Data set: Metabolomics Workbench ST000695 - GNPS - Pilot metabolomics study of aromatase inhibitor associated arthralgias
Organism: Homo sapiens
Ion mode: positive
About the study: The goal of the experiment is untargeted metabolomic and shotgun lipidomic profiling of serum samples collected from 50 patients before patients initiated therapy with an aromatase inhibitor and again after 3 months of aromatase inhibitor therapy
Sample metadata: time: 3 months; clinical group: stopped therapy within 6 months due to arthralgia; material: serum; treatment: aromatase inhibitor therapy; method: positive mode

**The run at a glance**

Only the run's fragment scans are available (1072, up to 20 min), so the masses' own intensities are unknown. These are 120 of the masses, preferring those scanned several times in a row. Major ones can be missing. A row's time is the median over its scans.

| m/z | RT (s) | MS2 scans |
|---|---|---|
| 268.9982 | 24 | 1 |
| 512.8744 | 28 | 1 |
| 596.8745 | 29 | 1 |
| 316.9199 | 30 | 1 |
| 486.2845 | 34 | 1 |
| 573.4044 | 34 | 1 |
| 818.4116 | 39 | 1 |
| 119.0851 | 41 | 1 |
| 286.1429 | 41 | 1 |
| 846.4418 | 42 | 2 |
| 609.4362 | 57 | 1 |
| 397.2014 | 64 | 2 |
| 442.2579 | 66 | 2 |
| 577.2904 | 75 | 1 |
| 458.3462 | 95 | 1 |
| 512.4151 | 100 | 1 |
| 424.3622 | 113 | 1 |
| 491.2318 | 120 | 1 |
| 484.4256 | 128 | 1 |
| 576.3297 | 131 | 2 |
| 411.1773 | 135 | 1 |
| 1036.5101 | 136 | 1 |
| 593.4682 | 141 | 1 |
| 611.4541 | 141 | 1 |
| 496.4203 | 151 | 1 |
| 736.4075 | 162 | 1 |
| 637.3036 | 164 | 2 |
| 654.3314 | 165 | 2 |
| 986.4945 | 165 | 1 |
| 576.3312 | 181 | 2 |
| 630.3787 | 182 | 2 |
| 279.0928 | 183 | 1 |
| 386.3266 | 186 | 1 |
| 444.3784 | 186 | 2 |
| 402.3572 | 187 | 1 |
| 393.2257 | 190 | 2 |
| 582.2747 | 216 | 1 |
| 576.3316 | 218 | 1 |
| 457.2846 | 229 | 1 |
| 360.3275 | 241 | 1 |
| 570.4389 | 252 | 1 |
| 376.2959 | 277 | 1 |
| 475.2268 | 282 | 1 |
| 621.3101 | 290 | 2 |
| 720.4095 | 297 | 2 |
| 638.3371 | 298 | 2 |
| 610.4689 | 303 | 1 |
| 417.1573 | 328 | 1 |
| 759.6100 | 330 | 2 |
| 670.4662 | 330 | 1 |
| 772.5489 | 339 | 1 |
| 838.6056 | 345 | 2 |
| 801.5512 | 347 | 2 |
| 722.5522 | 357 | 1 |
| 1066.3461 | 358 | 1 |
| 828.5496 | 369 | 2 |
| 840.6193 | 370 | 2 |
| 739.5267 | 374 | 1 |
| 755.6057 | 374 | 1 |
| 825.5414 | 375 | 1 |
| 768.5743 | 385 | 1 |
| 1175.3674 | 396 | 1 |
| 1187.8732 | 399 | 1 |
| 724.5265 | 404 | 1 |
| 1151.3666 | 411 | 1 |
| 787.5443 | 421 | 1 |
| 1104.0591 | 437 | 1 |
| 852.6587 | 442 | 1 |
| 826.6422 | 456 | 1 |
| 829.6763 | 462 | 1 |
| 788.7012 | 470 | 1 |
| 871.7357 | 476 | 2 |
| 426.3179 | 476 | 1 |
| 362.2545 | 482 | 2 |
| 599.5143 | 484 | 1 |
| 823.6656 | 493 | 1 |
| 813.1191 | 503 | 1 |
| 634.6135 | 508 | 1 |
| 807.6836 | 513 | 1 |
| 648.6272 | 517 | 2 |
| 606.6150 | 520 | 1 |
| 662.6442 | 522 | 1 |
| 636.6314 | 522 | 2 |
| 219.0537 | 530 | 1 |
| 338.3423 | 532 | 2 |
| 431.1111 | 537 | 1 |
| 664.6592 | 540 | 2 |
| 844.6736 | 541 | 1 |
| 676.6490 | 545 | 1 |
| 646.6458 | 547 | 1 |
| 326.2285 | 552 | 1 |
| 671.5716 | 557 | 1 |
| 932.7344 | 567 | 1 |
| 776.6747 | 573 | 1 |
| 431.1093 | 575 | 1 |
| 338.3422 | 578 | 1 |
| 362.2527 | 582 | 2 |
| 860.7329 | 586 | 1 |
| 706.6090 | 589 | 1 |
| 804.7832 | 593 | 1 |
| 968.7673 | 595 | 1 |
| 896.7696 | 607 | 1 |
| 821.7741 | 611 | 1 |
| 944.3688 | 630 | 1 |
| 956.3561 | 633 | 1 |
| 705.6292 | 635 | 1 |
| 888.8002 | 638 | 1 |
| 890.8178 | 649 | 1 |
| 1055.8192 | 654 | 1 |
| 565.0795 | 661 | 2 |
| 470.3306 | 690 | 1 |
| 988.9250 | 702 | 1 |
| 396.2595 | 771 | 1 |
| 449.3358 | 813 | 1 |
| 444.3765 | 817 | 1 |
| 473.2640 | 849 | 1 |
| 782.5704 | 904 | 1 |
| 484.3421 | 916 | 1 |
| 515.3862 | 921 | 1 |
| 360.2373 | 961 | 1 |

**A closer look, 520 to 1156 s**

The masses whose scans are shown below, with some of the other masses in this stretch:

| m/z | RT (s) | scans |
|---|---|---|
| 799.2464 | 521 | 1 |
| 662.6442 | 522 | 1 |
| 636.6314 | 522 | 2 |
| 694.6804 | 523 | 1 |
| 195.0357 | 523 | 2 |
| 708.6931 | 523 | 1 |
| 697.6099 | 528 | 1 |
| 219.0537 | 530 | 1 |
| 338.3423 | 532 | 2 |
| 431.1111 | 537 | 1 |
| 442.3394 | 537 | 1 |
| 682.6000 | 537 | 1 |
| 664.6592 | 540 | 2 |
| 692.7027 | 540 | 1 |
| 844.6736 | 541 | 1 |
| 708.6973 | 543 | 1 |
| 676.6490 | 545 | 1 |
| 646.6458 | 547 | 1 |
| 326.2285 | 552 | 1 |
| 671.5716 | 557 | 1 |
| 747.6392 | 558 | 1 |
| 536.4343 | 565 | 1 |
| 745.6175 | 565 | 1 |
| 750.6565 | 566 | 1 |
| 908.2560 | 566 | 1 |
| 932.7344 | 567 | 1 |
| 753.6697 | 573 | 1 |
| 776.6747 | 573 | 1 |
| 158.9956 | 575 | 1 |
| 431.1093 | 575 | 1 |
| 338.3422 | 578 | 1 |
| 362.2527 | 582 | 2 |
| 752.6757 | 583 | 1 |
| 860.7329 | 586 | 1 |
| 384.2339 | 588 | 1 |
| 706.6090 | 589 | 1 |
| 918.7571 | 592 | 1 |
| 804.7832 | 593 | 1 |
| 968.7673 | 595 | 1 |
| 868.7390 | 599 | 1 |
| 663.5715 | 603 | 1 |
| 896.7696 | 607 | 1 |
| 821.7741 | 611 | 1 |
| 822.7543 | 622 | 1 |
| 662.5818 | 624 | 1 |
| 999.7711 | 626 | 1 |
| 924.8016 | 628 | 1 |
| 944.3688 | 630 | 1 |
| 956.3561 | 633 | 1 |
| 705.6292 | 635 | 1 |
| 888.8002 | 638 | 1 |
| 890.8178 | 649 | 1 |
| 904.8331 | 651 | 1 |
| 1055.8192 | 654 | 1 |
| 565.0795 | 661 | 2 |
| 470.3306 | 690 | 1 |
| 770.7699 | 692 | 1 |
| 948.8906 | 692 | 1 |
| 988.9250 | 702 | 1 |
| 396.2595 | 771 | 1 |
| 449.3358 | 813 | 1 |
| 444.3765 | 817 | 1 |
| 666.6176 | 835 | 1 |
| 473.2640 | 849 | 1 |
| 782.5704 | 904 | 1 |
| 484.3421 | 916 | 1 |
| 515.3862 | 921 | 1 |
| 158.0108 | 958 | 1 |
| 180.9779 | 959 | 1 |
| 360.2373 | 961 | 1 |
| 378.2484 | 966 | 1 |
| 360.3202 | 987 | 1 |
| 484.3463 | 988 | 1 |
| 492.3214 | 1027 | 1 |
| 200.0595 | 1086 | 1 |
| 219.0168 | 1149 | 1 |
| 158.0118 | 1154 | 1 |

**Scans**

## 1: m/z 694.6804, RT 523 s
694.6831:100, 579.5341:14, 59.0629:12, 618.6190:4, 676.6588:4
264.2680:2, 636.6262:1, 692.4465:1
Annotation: Likely inorganic or metal-containing ion.

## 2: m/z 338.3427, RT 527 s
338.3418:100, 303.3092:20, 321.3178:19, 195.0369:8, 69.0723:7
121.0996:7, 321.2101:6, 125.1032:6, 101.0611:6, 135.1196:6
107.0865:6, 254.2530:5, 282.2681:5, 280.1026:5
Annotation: Best ion formula, uncertain: C22H44NO+.

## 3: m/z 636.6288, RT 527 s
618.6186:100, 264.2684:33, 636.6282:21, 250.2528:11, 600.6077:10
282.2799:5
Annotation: Cer 41:1;O2, C41H81NO3, [M+H]+; ceramide by its class-specific fragments.
Peak assignments:
250.2528: C17H32N+
264.2684: C18H34N+
282.2799: C18H36NO+
600.6077: C41H78NO+ loss of 2 H2O
618.6186: C41H80NO2+ loss of H2O
636.6282: C41H82NO3+ precursor

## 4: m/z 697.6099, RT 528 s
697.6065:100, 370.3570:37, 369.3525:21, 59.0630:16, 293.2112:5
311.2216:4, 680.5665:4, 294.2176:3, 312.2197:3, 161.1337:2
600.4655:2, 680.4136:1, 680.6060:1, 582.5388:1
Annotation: Likely inorganic or metal-containing ion. A better scan would help confirm this.

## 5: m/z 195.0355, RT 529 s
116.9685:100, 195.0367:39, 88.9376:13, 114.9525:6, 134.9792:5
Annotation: Likely inorganic or metal-containing ion.

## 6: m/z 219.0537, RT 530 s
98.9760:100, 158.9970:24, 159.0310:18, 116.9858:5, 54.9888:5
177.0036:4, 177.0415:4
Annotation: Likely metal adduct ion.

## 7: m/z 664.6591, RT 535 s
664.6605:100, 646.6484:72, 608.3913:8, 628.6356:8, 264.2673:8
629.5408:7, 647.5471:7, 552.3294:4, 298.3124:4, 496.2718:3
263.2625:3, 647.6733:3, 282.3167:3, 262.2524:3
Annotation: Tentatively the lipid Cer 43:1;O2 (C43H85NO3, [M+H]+).
Peak assignments:
298.3124: C19H40NO+
646.6484: C43H84NO2+ loss of H2O
664.6605: C43H86NO3+ precursor

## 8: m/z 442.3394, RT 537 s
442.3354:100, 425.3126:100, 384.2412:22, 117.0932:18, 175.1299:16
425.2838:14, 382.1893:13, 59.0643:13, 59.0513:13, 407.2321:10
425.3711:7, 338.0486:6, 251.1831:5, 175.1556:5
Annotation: Best ion formula, uncertain: C21H48NO8+. A better scan would help confirm this.

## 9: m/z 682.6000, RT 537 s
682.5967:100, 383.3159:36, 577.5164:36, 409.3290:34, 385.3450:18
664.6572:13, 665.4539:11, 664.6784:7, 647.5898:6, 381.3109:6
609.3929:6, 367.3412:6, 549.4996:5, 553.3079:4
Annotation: Ion formula C41H80NO6+; adduct and structure open. A better scan would help confirm this.

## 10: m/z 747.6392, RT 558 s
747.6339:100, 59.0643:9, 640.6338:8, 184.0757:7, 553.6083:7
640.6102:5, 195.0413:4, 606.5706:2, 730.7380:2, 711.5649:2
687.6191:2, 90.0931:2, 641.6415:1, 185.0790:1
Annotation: Best ion formula, uncertain: C42H88N2O6P+. A better scan would help confirm this.

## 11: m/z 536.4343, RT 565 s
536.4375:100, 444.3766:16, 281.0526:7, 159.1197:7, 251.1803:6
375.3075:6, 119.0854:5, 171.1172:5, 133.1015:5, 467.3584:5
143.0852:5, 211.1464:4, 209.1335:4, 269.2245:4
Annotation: By mass alone: 171.1172 C13H15+, 143.0852 C11H11+, 133.1015 C10H13+, 119.0854 C9H11+. No formula scored well. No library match.

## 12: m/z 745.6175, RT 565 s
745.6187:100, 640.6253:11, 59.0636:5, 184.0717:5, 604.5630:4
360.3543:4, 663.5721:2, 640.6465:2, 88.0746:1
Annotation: Best ion formula, uncertain: C42H86N2O6P+.

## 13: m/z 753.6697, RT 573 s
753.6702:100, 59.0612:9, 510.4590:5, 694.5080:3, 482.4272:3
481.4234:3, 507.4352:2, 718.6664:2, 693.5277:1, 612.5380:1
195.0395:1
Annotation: Ion formula C45H89N2O6+; adduct and structure open. This ion alone may not settle the call.
Peak assignments:
59.0612: C2H7N2+
481.4234: C30H57O4+
507.4352: C27H59N2O6+
753.6702: C45H89N2O6+ precursor

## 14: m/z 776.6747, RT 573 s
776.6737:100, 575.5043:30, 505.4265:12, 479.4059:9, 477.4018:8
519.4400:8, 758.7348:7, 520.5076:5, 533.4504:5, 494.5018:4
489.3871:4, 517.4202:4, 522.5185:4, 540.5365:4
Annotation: Ion formula C48H90NO6+; adduct and structure open. Likely class: Glycerolipids.
Peak assignments:
505.4265: C32H57O4+
519.4400: C33H59O4+
520.5076: C34H66NO2+
522.5185: C38H66+•
540.5365: C34H70NO3+
575.5043: C37H67O4+
776.6737: C48H90NO6+ precursor

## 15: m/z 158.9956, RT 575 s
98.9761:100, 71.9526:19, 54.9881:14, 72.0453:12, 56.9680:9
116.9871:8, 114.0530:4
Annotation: Likely inorganic or metal-containing ion.

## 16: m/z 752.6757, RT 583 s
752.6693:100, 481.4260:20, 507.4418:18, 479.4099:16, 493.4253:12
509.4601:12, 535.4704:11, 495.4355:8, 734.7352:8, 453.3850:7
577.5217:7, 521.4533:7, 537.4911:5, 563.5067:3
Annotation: Level 4: C46H90NO6+.
Peak assignments:
479.4099: C30H55O4+
481.4260: C30H57O4+
493.4253: C31H57O4+
507.4418: C32H59O4+
509.4601: C32H61O4+
535.4704: C34H63O4+
537.4911: C34H65O4+
563.5067: C36H67O4+ loss of C10H23NO2
577.5217: C37H69O4+ loss of C9H21NO2
752.6693: C46H90NO6+ precursor

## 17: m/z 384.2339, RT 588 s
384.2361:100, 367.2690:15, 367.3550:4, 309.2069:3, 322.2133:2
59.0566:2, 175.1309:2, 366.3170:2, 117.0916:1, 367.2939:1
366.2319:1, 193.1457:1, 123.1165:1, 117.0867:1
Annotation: Ion formula C18H35NNaO6+; adduct and structure open. This ion alone may not settle the call.

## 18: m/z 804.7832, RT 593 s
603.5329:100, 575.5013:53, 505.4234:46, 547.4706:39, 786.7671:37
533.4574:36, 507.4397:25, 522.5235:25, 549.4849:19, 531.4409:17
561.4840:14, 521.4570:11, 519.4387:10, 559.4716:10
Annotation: Best ion formula, uncertain: C52H102NO4+.

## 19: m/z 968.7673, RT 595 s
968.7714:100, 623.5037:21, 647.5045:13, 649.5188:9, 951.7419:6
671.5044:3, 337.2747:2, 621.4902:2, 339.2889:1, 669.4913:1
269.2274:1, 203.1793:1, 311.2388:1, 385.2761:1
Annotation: Level 3: TG 60:12 | C63H98O6 | [M+NH4]+.
Peak assignments:
269.2274: C20H29+
337.2747: C21H37O3+
339.2889: C21H39O3+
621.4902: C41H65O4+
623.5037: C41H67O4+
647.5045: C43H67O4+
649.5188: C43H69O4+
669.4913: C45H65O4+
671.5044: C45H67O4+
951.7419: C63H99O6+ loss of NH3
968.7714: C63H102NO6+ precursor

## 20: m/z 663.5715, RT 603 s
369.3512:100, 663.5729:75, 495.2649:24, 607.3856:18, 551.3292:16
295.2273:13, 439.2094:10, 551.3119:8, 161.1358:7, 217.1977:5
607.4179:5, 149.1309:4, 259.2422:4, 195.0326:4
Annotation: C45H75O3+; most likely C45H74O3 as [M+H]+. No structure assigned.
Peak assignments:
295.2273: C18H31O3+
369.3512: C27H45+
663.5729: C45H75O3+ precursor

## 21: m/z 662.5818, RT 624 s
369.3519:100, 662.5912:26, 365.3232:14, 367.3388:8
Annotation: [M+NH4]+ of C45H72O2. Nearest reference: CE 18:4; the fit is partial.
Peak assignments:
367.3388: C27H43+
369.3519: C27H45+
662.5912: C45H76NO2+ precursor

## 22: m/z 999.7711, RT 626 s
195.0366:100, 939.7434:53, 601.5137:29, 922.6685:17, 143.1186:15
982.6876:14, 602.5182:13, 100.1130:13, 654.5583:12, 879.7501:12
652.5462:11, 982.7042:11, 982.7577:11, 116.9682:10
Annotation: By mass alone: 143.1186 C7H15N2O+, 100.1130 C6H14N+. No formula scored well. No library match.

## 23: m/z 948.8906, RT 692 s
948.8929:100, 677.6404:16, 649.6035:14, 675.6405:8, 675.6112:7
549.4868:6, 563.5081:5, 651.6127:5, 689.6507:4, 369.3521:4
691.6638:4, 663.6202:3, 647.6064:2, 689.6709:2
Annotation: Best ion formula, uncertain: C60H118NO6+.

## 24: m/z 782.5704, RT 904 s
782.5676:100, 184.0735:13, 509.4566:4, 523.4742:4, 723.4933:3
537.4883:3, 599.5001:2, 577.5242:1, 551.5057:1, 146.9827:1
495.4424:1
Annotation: C44H81NO8P+; most likely C44H80NO8P as [M+H]+. No structure assigned.
Peak assignments:
184.0735: C5H15NO4P+
495.4424: C31H59O4+
509.4566: C32H61O4+
523.4742: C33H63O4+
537.4883: C34H65O4+
551.5057: C35H67O4+
723.4933: C41H72O8P+ loss of C3H9N
782.5676: C44H81NO8P+ precursor

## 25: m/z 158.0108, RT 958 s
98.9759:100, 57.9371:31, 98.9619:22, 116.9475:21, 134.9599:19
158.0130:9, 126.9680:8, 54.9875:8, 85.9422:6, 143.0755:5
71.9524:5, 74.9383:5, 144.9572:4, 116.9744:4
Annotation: Likely inorganic or metal-containing ion.

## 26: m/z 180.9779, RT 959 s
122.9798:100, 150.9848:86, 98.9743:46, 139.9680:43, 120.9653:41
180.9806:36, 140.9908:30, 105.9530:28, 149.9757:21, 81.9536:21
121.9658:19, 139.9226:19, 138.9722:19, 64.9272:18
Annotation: Likely inorganic or metal-containing ion.

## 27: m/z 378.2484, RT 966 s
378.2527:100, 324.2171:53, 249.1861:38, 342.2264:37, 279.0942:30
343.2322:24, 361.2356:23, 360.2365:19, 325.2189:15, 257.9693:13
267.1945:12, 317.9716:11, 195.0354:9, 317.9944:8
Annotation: Losses from the precursor: 3 H2O to 324.2171. Ranked ion formulas (unconfirmed): C18H36NO7+, score 0.79. The first would be C18H35NO7 as [M+H]+. Under C18H36NO7+: fragment formulas: 342.2264 C18H32NO5+, 324.2171 C18H30NO4+, 267.1945 C16H27O3+, 249.1861 C16H25O2+. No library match.

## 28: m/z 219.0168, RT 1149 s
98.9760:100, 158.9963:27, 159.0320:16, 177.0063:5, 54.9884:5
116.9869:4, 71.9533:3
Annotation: Likely metal adduct ion.

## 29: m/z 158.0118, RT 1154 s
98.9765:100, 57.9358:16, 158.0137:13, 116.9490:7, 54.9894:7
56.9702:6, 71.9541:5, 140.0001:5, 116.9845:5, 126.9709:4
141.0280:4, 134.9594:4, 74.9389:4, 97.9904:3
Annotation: Likely inorganic or metal-containing ion.

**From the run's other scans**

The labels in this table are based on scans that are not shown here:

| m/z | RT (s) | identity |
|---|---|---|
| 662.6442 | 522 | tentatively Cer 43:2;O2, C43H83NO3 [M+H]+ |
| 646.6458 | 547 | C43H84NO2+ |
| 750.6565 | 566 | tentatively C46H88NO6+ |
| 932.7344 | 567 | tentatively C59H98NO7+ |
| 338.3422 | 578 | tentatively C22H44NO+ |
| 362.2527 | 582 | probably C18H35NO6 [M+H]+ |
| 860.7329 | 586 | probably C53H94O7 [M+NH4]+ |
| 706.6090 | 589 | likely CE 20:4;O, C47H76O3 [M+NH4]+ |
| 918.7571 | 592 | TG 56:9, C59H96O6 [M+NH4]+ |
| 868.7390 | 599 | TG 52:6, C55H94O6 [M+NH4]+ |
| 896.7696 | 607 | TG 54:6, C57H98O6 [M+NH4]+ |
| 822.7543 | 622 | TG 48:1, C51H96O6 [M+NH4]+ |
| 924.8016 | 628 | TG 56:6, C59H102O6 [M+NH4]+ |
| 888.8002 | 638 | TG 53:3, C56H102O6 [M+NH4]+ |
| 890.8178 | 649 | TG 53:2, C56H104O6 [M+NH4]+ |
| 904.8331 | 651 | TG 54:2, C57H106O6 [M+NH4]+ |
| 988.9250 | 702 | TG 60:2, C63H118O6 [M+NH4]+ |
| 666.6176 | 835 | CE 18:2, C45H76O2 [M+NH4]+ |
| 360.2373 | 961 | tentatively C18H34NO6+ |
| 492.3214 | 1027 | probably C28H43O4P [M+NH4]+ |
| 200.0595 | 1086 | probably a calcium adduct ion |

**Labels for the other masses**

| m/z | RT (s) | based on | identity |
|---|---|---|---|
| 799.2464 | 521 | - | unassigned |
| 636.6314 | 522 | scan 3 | Cer 41:1;O2, C41H81NO3 [M+H]+ |
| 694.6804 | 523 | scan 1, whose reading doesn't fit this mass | unassigned |
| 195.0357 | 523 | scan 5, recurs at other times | probably an inorganic or metal-containing ion (perhaps background, or a peak's tail) |
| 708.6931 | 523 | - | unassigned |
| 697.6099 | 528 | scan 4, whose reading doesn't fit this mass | unassigned |
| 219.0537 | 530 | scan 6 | probably a metal adduct ion |
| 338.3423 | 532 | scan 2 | tentatively C22H44NO+ |
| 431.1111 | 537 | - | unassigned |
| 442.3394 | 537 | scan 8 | tentatively C21H48NO8+ |
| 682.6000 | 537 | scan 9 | probably C41H80NO6+ |
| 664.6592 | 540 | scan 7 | tentatively Cer 43:1;O2, C43H85NO3 [M+H]+ |
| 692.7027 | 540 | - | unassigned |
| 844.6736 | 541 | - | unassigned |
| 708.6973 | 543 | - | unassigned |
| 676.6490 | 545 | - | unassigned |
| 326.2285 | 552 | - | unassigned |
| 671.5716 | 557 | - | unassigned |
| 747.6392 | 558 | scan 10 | tentatively C42H88N2O6P+ |
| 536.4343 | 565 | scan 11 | unassigned |
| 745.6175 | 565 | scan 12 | tentatively C42H86N2O6P+ |
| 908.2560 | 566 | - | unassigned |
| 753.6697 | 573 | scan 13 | probably C45H89N2O6+ |
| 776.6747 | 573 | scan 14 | C48H90NO6+ |
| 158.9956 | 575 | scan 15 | probably an inorganic or metal-containing ion |
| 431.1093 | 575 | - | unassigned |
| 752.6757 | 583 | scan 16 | C46H90NO6+ |
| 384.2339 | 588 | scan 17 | probably C18H35NNaO6+ |
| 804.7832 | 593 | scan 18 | tentatively C52H102NO4+ |
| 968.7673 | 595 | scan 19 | TG 60:12, C63H98O6 [M+NH4]+ |
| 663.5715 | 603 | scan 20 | probably C45H74O3 [M+H]+ |
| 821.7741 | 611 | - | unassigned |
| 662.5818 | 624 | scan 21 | tentatively CE 18:4 or an isomer, C45H72O2 [M+NH4]+ |
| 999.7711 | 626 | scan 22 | unassigned |
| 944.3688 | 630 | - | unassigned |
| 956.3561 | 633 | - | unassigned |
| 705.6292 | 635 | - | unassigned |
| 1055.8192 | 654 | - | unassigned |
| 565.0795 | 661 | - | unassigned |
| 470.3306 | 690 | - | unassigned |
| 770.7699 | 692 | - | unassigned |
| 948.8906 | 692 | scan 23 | tentatively C60H118NO6+ |
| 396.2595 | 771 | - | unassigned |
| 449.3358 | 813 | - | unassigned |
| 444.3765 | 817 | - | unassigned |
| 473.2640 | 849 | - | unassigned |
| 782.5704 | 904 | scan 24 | probably C44H80NO8P [M+H]+ |
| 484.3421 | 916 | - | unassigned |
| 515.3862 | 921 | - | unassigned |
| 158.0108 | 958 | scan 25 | probably an inorganic or metal-containing ion |
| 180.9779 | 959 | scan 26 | probably an inorganic or metal-containing ion |
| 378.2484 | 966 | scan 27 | unassigned |
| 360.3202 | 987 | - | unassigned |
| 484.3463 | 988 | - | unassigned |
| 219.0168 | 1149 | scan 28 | probably a metal adduct ion |
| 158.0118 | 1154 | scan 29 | probably an inorganic or metal-containing ion |